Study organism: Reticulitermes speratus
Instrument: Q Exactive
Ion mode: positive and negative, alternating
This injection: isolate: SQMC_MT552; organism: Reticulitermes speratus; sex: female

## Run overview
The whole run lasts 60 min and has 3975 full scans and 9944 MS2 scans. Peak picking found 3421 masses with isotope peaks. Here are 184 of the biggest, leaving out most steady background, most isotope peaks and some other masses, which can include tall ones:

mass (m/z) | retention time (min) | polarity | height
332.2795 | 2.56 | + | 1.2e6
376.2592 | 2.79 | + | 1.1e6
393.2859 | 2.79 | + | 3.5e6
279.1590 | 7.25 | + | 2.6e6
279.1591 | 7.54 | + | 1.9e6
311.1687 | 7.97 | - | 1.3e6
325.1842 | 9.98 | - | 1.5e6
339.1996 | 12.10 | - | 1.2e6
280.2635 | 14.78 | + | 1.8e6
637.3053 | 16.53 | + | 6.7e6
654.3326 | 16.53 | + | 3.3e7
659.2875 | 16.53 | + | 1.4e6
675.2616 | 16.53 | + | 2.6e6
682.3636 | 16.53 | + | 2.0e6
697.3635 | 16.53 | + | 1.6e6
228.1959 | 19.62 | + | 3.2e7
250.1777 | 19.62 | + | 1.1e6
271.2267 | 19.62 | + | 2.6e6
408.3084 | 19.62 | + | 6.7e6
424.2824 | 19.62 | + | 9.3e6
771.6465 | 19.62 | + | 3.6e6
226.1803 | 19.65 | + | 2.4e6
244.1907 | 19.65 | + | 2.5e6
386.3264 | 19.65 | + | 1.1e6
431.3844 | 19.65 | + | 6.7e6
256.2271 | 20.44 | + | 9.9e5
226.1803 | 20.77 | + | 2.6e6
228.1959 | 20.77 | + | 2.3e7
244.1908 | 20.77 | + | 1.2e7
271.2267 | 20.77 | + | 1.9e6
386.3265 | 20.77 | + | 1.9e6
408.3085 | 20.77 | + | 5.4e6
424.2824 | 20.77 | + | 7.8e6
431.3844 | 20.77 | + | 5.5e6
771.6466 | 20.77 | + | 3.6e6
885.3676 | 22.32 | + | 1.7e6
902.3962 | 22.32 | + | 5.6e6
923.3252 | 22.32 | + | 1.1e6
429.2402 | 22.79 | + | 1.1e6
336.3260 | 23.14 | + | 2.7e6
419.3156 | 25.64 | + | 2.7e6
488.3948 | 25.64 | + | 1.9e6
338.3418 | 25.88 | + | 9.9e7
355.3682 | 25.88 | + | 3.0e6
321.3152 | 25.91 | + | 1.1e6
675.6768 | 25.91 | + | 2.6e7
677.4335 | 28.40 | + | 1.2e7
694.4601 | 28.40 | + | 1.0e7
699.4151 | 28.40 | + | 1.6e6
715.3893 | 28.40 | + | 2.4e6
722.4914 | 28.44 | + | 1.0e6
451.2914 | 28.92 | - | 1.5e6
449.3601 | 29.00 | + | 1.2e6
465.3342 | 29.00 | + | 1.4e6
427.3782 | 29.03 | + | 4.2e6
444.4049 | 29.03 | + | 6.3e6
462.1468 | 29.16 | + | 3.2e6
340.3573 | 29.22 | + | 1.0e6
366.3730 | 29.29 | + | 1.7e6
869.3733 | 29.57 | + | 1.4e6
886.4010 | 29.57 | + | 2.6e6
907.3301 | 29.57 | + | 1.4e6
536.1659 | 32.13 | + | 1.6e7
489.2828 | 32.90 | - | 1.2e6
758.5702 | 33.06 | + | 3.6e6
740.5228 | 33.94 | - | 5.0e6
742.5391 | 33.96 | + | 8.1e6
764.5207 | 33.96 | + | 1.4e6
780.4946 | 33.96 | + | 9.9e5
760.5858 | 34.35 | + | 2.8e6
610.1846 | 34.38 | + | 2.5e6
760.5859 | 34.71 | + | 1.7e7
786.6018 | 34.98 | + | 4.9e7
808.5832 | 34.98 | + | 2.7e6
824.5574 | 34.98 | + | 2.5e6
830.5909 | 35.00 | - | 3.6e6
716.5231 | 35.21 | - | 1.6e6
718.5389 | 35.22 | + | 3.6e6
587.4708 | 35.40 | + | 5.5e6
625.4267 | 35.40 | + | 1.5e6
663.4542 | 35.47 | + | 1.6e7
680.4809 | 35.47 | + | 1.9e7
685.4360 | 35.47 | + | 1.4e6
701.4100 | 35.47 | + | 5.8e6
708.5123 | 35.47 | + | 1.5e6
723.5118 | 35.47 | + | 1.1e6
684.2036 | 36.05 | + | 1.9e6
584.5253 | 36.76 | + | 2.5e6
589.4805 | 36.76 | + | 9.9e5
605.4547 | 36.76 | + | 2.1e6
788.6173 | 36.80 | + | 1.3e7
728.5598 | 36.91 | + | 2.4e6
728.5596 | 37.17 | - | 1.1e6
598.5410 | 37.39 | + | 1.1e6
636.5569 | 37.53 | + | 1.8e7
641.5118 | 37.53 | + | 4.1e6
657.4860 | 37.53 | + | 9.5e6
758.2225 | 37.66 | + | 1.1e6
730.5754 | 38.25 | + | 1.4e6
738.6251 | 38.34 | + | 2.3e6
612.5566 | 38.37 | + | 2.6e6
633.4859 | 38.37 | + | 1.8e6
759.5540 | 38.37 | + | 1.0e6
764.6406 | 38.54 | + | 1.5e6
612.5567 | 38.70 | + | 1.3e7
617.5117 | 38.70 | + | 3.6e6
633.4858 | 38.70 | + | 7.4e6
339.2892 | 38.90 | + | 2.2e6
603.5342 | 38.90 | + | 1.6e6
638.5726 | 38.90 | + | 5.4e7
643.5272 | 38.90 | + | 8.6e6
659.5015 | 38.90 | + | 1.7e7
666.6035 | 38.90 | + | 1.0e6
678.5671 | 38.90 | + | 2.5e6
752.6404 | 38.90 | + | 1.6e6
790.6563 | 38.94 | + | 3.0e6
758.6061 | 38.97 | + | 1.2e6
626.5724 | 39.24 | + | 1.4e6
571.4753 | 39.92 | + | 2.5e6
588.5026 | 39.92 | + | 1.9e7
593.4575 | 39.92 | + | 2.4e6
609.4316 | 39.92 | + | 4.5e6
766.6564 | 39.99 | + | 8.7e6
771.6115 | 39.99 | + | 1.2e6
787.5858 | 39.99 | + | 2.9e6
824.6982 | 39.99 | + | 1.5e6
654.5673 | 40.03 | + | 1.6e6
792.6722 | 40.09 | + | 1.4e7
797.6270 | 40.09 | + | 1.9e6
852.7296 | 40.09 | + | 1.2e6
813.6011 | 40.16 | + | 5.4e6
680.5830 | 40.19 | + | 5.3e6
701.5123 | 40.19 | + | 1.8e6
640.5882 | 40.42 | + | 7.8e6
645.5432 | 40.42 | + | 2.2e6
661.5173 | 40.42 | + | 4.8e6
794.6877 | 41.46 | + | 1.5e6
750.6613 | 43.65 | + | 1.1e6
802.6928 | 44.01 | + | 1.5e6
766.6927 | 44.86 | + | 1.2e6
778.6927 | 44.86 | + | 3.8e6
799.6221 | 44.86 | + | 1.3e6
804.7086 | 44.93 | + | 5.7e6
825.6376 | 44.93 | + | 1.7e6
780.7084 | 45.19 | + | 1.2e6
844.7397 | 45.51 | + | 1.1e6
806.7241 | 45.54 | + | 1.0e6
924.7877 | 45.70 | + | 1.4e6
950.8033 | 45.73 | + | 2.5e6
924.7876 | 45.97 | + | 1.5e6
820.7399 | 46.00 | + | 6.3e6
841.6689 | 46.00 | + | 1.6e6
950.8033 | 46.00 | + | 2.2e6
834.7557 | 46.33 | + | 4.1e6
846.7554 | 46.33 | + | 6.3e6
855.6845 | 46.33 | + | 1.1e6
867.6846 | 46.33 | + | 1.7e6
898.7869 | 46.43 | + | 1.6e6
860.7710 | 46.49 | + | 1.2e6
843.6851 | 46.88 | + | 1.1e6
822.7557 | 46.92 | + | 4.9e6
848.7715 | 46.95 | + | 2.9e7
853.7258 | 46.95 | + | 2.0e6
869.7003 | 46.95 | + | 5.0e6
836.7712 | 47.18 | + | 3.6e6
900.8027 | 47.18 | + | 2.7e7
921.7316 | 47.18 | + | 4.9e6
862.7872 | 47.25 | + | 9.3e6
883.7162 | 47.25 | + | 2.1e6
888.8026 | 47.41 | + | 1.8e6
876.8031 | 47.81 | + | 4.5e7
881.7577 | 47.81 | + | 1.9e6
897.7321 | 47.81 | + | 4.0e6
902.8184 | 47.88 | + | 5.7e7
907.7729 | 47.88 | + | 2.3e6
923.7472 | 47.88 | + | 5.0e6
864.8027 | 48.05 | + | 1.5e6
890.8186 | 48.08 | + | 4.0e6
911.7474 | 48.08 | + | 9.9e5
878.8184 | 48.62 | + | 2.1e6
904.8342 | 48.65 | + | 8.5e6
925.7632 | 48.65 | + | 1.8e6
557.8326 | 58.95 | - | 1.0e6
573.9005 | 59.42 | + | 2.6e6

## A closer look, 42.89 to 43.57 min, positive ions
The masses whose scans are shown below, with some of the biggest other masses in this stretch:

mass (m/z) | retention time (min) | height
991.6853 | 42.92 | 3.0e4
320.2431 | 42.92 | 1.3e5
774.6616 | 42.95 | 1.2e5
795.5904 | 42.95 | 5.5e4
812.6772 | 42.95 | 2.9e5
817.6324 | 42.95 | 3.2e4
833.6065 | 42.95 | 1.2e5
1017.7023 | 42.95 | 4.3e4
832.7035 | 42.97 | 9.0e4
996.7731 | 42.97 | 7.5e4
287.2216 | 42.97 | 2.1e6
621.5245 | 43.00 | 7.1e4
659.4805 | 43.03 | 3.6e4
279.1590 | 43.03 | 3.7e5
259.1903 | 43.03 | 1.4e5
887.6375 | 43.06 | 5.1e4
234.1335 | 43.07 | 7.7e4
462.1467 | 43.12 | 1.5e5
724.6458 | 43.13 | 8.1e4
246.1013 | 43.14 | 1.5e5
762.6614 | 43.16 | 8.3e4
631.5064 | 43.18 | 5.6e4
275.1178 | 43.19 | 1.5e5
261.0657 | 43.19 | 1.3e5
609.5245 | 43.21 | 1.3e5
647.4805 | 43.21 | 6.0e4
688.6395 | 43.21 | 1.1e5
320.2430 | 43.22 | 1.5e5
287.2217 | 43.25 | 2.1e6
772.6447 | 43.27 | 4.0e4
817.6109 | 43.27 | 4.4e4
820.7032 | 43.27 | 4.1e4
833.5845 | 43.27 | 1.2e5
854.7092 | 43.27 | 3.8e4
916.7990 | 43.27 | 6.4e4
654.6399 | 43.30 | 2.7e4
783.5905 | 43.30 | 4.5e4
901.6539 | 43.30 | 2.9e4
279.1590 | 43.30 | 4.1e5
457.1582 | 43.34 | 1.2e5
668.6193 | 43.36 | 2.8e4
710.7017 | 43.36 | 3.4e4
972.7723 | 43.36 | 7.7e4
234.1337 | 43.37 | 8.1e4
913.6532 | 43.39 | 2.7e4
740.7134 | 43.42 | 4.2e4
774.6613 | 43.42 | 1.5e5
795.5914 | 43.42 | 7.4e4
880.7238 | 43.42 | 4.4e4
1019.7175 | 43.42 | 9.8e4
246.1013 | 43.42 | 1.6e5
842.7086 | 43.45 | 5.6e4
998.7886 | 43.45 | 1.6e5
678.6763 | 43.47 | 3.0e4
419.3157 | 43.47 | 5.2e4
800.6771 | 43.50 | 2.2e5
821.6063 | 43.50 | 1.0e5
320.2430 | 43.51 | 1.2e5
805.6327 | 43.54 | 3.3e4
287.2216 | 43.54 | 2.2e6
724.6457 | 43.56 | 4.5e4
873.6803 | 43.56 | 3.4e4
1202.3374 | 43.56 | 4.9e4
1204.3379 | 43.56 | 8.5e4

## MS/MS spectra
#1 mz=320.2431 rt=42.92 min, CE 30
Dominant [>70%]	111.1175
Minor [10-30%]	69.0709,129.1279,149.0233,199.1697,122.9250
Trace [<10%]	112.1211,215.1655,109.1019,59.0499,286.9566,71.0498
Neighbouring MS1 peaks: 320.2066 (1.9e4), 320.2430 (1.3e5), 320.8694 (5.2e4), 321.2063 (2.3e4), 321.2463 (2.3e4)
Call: C16H34NO5+; most likely C16H30O5 as [M+NH4]+. No structure assigned. (p = 0.95).
Peaks:
- 215.1655 C12H23O3+
- 199.1697 C12H23O2+
- 129.1279 C8H17O+
- 111.1175 C8H15+
- 69.0709 C5H9+

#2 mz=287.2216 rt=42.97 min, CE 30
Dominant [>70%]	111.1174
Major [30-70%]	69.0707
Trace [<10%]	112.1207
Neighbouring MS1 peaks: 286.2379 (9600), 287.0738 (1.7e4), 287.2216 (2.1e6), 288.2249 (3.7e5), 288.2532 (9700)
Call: Neutral formula C16H30O4 ([M+H]+); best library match 2,2,4-Trimethyl-1,3-pentadienol diisobutyrate, SMILES CC(C)C(=O)OCC(C)(C)C(OC(=O)C(C)C)C(C)C. Belongs to Organic acids and derivatives > Carboxylic acids and derivatives.
Peaks:
- 111.1174 C8H15+
- 69.0707 C5H9+

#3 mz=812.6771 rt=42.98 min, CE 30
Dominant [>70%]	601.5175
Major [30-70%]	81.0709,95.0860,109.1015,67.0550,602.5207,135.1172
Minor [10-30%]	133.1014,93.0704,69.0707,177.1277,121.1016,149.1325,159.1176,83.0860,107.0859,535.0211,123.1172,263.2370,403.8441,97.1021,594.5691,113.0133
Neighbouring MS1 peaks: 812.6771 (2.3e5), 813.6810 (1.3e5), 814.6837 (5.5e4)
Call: Ion formula probably C51H90NO6+. (p = 0.79). Likely class: Glycerolipids.
Peaks:
- 263.2370 C18H31O+
- 177.1277 C12H17O+
- 159.1176 C12H15+
- 149.1325 C11H17+
- 135.1172 C10H15+
- 133.1014 C10H13+
- 123.1172 C9H15+
- 121.1016 C9H13+
- 109.1015 C8H13+
- 107.0859 C8H11+
- 97.1021 C7H13+
- 95.0860 C7H11+
- 93.0704 C7H9+
- 83.0860 C6H11+
- 81.0709 C6H9+
- 69.0707 C5H9+
- 67.0550 C5H7+

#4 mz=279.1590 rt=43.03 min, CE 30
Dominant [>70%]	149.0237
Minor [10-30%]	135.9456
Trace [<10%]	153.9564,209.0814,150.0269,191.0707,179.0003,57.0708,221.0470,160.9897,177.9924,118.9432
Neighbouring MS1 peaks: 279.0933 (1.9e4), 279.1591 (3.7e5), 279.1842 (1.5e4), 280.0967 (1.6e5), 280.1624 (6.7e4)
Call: C16H23O4+; most likely C16H22O4 as [M+H]+. No structure assigned. (p = 1.00). Likely class: Benzene and substituted derivatives.
Peaks:
- 209.0814 C11H13O4+ (loss of C5H10)
- 191.0707 C11H11O3+ (loss of C5H12O)
- 149.0237 C8H5O3+
- 57.0708 C4H9+

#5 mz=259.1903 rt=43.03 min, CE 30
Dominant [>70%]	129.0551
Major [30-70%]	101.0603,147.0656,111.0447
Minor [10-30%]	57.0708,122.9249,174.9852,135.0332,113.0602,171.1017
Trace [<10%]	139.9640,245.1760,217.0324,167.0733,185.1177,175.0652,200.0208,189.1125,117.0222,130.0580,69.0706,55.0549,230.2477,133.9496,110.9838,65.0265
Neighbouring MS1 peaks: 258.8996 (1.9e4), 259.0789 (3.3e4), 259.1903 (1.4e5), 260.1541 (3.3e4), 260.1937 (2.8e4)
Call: Level 3: C14H26O4 | [M+H]+ | dibutyladipate or isomer | CCCCOC(=O)CCCCC(=O)OCCCC. Class: Lipids and lipid-like molecules > Fatty Acyls.
Peaks:
- 185.1177 C10H17O3+ (loss of C4H10O)
- 147.0656 C6H11O4+
- 129.0551 C6H9O3+
- 111.0447 C6H7O2+
- 101.0603 C5H9O2+
- 69.0706 C5H9+
- 57.0708 C4H9+
- 55.0549 C4H7+

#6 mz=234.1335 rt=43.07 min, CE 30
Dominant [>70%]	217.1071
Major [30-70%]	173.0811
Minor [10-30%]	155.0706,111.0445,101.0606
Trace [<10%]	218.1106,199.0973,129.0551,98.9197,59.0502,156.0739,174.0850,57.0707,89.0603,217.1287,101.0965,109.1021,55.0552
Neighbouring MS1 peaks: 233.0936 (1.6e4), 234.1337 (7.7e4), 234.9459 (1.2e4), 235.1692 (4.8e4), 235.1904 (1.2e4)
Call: The ion is C10H20NO5+. (p = 1.00).
Peaks:
- 217.1071 C10H17O5+ (loss of NH3)
- 199.0973 C10H15O4+ (loss of H2O + NH3)
- 173.0811 C8H13O4+ (loss of C2H7NO)
- 155.0706 C8H11O3+
- 129.0551 C6H9O3+
- 111.0445 C6H7O2+
- 101.0606 C5H9O2+

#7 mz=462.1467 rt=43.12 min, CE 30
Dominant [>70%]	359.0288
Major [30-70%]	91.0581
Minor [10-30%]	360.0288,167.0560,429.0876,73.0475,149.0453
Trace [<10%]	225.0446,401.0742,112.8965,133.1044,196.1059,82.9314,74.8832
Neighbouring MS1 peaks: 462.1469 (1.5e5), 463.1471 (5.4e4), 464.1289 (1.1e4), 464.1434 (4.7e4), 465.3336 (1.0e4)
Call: Reads as siloxane background ion. (p = 0.95)

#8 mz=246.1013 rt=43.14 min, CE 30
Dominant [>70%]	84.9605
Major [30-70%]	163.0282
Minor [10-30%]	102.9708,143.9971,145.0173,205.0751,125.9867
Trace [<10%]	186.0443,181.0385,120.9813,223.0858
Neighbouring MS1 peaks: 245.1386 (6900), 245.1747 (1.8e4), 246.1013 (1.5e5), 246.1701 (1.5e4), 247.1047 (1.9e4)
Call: Probably not a sample metabolite as such: calcium adduct ion, CaC9H20NO4+. (p = 0.85)

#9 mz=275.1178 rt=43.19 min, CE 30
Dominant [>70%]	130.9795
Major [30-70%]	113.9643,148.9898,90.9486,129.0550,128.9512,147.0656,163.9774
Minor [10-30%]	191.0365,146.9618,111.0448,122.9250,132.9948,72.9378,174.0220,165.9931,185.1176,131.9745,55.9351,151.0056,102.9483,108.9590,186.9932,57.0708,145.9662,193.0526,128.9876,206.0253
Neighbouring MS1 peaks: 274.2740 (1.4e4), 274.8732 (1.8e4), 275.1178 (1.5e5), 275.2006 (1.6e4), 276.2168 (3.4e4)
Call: Probably not a sample metabolite as such: iron adduct ion, FeC11H25NO3+. (p = 0.91)

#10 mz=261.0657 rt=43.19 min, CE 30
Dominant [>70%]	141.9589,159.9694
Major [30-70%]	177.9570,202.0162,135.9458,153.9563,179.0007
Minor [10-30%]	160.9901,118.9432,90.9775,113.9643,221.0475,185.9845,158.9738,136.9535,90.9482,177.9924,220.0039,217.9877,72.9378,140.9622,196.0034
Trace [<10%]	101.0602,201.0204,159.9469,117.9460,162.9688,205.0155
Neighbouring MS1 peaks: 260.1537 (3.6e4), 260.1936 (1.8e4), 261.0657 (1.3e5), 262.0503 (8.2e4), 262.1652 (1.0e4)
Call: Probably not a sample metabolite as such: iron adduct ion, FeC9H19NO4+. (p = 0.83)

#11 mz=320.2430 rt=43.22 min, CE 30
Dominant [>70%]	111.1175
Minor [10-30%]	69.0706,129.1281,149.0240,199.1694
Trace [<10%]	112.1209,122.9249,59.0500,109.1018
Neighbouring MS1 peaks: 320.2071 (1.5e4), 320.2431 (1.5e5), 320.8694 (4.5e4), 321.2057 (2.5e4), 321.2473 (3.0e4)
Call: C16H34NO5+; most likely C16H30O5 as [M+NH4]+. No structure assigned. (p = 0.96).
Peaks:
- 199.1694 C12H23O2+
- 129.1281 C8H17O+
- 111.1175 C8H15+
- 109.1018 C8H13+
- 69.0706 C5H9+
- 59.0500 C3H7O+

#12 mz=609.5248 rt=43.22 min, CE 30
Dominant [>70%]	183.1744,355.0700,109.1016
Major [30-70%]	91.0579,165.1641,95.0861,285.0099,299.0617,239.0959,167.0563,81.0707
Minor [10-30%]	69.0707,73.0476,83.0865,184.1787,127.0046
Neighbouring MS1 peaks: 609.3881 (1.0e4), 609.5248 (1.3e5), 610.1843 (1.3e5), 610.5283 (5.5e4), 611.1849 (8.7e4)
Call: Formula: undetermined. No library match. The spectrum may be mixed.

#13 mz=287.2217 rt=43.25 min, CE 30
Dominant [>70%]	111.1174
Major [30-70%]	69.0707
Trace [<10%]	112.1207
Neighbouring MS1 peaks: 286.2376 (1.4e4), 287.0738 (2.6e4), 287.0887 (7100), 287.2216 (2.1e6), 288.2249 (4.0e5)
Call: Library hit: 2,2,4-Trimethyl-1,3-pentadienol diisobutyrate; C16H30O4; [M+H]+; CC(C)C(=O)OCC(C)(C)C(OC(=O)C(C)C)C(C)C. Belongs to Organic acids and derivatives / Carboxylic acids and derivatives.
Peaks:
- 111.1174 C8H15+
- 69.0707 C5H9+

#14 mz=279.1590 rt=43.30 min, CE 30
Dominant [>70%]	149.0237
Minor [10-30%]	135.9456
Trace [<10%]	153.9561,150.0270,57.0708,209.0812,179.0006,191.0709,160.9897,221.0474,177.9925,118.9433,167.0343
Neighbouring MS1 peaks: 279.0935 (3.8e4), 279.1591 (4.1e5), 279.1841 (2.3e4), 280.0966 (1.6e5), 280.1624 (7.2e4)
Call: C16H23O4+; most likely C16H22O4 as [M+H]+. No structure assigned. (p = 1.00). Likely class: Benzene and substituted derivatives.
Peaks:
- 209.0812 C11H13O4+ (loss of C5H10)
- 191.0709 C11H11O3+ (loss of C5H12O)
- 149.0237 C8H5O3+
- 57.0708 C4H9+

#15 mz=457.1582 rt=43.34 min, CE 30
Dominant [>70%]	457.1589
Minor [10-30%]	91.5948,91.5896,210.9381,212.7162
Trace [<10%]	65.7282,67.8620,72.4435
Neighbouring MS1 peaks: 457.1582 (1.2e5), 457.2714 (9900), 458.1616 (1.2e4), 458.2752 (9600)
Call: The ion is C21H26N2NaO8+. This ion alone may not settle the call.

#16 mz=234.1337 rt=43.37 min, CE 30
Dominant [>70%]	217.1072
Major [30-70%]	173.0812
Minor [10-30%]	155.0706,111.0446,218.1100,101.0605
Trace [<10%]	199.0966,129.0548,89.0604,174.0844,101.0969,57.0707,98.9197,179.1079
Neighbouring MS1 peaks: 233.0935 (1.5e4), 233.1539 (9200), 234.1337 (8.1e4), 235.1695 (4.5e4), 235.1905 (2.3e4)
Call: The ion is C10H20NO5+. (p = 1.00).
Peaks:
- 217.1072 C10H17O5+ (loss of NH3)
- 199.0966 C10H15O4+ (loss of H2O + NH3)
- 173.0812 C8H13O4+ (loss of C2H7NO)
- 155.0706 C8H11O3+
- 129.0548 C6H9O3+
- 111.0446 C6H7O2+
- 101.0969 C6H13O+
- 101.0605 C5H9O2+
- 89.0604 C4H9O2+
- 57.0707 C4H9+

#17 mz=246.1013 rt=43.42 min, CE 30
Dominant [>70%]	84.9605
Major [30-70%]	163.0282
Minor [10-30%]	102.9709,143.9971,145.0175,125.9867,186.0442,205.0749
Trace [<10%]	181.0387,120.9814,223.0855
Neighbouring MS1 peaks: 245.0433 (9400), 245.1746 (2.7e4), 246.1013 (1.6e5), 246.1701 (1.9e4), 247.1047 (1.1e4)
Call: Probably not a sample metabolite as such: calcium adduct ion, CaC9H20NO4+. (p = 0.85)

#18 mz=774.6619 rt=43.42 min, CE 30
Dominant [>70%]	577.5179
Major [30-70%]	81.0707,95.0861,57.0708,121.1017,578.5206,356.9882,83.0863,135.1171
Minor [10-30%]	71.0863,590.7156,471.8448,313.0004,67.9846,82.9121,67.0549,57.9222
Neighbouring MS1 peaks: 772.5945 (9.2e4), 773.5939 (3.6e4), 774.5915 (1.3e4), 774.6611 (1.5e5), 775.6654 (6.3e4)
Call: Ion formula probably C48H88NO6+. A better scan would help confirm this. (p = 0.84).
Peaks:
- 135.1171 C10H15+
- 121.1017 C9H13+
- 95.0861 C7H11+
- 83.0863 C6H11+
- 81.0707 C6H9+
- 71.0863 C5H11+
- 67.0549 C5H7+
- 57.0708 C4H9+

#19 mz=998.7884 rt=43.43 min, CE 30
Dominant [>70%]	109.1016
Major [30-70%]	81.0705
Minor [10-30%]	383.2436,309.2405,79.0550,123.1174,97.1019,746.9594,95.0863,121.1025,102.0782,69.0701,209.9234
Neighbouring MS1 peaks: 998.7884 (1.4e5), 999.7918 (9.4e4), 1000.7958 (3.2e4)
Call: Formula: undetermined. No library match.

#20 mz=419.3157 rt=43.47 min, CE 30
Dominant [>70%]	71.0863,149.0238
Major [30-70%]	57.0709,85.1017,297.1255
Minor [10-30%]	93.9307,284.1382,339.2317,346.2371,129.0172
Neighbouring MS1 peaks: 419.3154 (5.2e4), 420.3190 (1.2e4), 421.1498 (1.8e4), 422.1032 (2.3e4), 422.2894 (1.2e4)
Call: C26H43O4+; most likely C26H42O4 as [M+H]+. No structure assigned. The call may need more than this one scan. (p = 0.71).
Peaks:
- 149.0238 C8H5O3+
- 85.1017 C6H13+
- 71.0863 C5H11+
- 57.0709 C4H9+

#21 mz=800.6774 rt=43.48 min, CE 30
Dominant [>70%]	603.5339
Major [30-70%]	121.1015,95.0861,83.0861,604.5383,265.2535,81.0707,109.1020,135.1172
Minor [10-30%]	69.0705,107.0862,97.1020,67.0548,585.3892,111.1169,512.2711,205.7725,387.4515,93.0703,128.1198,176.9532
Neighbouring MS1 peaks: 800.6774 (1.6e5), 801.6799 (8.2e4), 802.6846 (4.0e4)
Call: The ion is C50H90NO6+. (p = 0.93). Likely class: Glycerolipids.
Peaks:
- 265.2535 C18H33O+
- 135.1172 C10H15+
- 121.1015 C9H13+
- 111.1169 C8H15+
- 109.1020 C8H13+
- 107.0862 C8H11+
- 97.1020 C7H13+
- 95.0861 C7H11+
- 93.0703 C7H9+
- 83.0861 C6H11+
- 81.0707 C6H9+
- 69.0705 C5H9+
- 67.0548 C5H7+

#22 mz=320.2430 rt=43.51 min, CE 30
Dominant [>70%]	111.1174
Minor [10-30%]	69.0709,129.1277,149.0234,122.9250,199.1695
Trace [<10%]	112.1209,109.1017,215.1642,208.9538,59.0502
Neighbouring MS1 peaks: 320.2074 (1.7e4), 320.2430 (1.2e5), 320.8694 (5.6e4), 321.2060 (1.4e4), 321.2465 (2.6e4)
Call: C16H34NO5+; most likely C16H30O5 as [M+NH4]+. No structure assigned. (p = 0.95).
Peaks:
- 199.1695 C12H23O2+
- 129.1277 C8H17O+
- 111.1174 C8H15+
- 109.1017 C8H13+
- 69.0709 C5H9+

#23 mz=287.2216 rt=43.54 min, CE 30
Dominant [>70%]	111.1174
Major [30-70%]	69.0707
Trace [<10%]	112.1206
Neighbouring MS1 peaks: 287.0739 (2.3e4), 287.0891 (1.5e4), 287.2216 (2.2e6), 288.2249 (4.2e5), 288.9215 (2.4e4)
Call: Putatively 2,2,4-Trimethyl-1,3-pentadienol diisobutyrate (C16H30O4, [M+H]+): CC(C)C(=O)OCC(C)(C)C(OC(=O)C(C)C)C(C)C. (Carboxylic acids and derivatives).
Peaks:
- 111.1174 C8H15+
- 69.0707 C5H9+

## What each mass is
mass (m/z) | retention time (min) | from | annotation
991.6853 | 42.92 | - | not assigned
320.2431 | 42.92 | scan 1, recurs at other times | probably C16H30O5 [M+NH4]+ (perhaps background, or a peak's tail)
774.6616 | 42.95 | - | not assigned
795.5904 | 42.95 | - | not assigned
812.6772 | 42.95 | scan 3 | tentatively C51H90NO6+, which with 817.6324 and 833.6065 fits [M+NH4]+ of C51H86O6
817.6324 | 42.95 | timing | probably [M+Na]+ of the molecule that gives 812.6772 (tentatively C51H86O6)
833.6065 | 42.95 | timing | probably [M+K]+ of the molecule that gives 812.6772 (tentatively C51H86O6)
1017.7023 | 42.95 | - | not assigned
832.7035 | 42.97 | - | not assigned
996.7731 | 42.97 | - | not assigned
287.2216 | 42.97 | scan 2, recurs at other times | putatively 2,2,4-Trimethyl-1,3-pentadienol diisobutyrate, C16H30O4 [M+H]+, usually a lab contaminant (perhaps background, or a peak's tail)
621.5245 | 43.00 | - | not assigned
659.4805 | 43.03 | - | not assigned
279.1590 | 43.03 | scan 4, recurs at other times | probably C16H22O4 [M+H]+ (perhaps background, or a peak's tail)
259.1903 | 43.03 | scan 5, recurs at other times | tentatively dibutyladipate or an isomer, C14H26O4 [M+H]+, usually a lab contaminant (perhaps background, or a peak's tail)
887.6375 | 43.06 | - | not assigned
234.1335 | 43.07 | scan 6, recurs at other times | C10H20NO5+ (perhaps background, or a peak's tail)
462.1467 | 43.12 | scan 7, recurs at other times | probably a siloxane background ion (perhaps background, or a peak's tail)
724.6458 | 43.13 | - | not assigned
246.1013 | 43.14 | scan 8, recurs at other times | probably a calcium adduct ion (perhaps background, or a peak's tail)
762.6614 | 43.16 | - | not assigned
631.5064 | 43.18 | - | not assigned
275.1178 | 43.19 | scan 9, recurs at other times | probably an iron adduct ion (perhaps background, or a peak's tail)
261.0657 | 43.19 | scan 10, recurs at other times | probably an iron adduct ion (perhaps background, or a peak's tail)
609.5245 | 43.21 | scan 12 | not assigned
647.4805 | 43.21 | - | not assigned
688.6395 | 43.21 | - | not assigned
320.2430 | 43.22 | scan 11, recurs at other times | probably C16H30O5 [M+NH4]+ (perhaps background, or a peak's tail)
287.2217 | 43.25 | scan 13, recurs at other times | putatively 2,2,4-Trimethyl-1,3-pentadienol diisobutyrate, C16H30O4 [M+H]+, usually a lab contaminant (perhaps background, or a peak's tail)
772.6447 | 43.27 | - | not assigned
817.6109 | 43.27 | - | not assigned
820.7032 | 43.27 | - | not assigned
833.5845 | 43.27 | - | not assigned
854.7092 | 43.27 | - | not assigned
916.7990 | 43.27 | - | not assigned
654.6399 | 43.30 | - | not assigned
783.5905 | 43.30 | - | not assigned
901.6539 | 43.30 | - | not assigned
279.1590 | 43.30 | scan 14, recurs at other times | probably C16H22O4 [M+H]+ (perhaps background, or a peak's tail)
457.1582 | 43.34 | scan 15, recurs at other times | probably C21H26N2NaO8+ (perhaps background, or a peak's tail)
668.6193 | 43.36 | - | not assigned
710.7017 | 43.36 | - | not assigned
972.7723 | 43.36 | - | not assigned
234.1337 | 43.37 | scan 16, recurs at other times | C10H20NO5+ (perhaps background, or a peak's tail)
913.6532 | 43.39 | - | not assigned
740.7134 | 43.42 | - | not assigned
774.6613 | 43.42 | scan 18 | tentatively C48H88NO6+
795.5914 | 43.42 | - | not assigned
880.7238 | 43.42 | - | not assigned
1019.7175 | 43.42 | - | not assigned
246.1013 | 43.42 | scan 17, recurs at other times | probably a calcium adduct ion (perhaps background, or a peak's tail)
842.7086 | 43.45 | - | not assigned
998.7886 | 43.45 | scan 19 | not assigned
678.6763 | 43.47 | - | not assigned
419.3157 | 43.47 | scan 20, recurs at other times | probably C26H42O4 [M+H]+ (perhaps background, or a peak's tail)
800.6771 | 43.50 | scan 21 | C50H90NO6+, which with 805.6327 and 821.6063 fits [M+NH4]+ of C50H86O6
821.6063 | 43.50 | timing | probably [M+K]+ of the molecule that gives 800.6771 (C50H86O6)
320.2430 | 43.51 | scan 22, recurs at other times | probably C16H30O5 [M+NH4]+ (perhaps background, or a peak's tail)
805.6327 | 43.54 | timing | probably [M+Na]+ of the molecule that gives 800.6771 (C50H86O6)
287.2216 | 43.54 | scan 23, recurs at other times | putatively 2,2,4-Trimethyl-1,3-pentadienol diisobutyrate, C16H30O4 [M+H]+, usually a lab contaminant (perhaps background, or a peak's tail)
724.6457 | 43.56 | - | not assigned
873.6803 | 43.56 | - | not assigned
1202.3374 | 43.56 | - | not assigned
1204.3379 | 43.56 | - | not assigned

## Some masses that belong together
- At 42.95 min, 3 masses probably come from one molecule, C51H86O6: 812.6772 [M+NH4]+, 817.6324 [M+Na]+ and 833.6065 [M+K]+.
- At 43.50 min, 3 masses probably come from one molecule, C50H86O6: 800.6771 [M+NH4]+, 805.6327 [M+Na]+ and 821.6063 [M+K]+.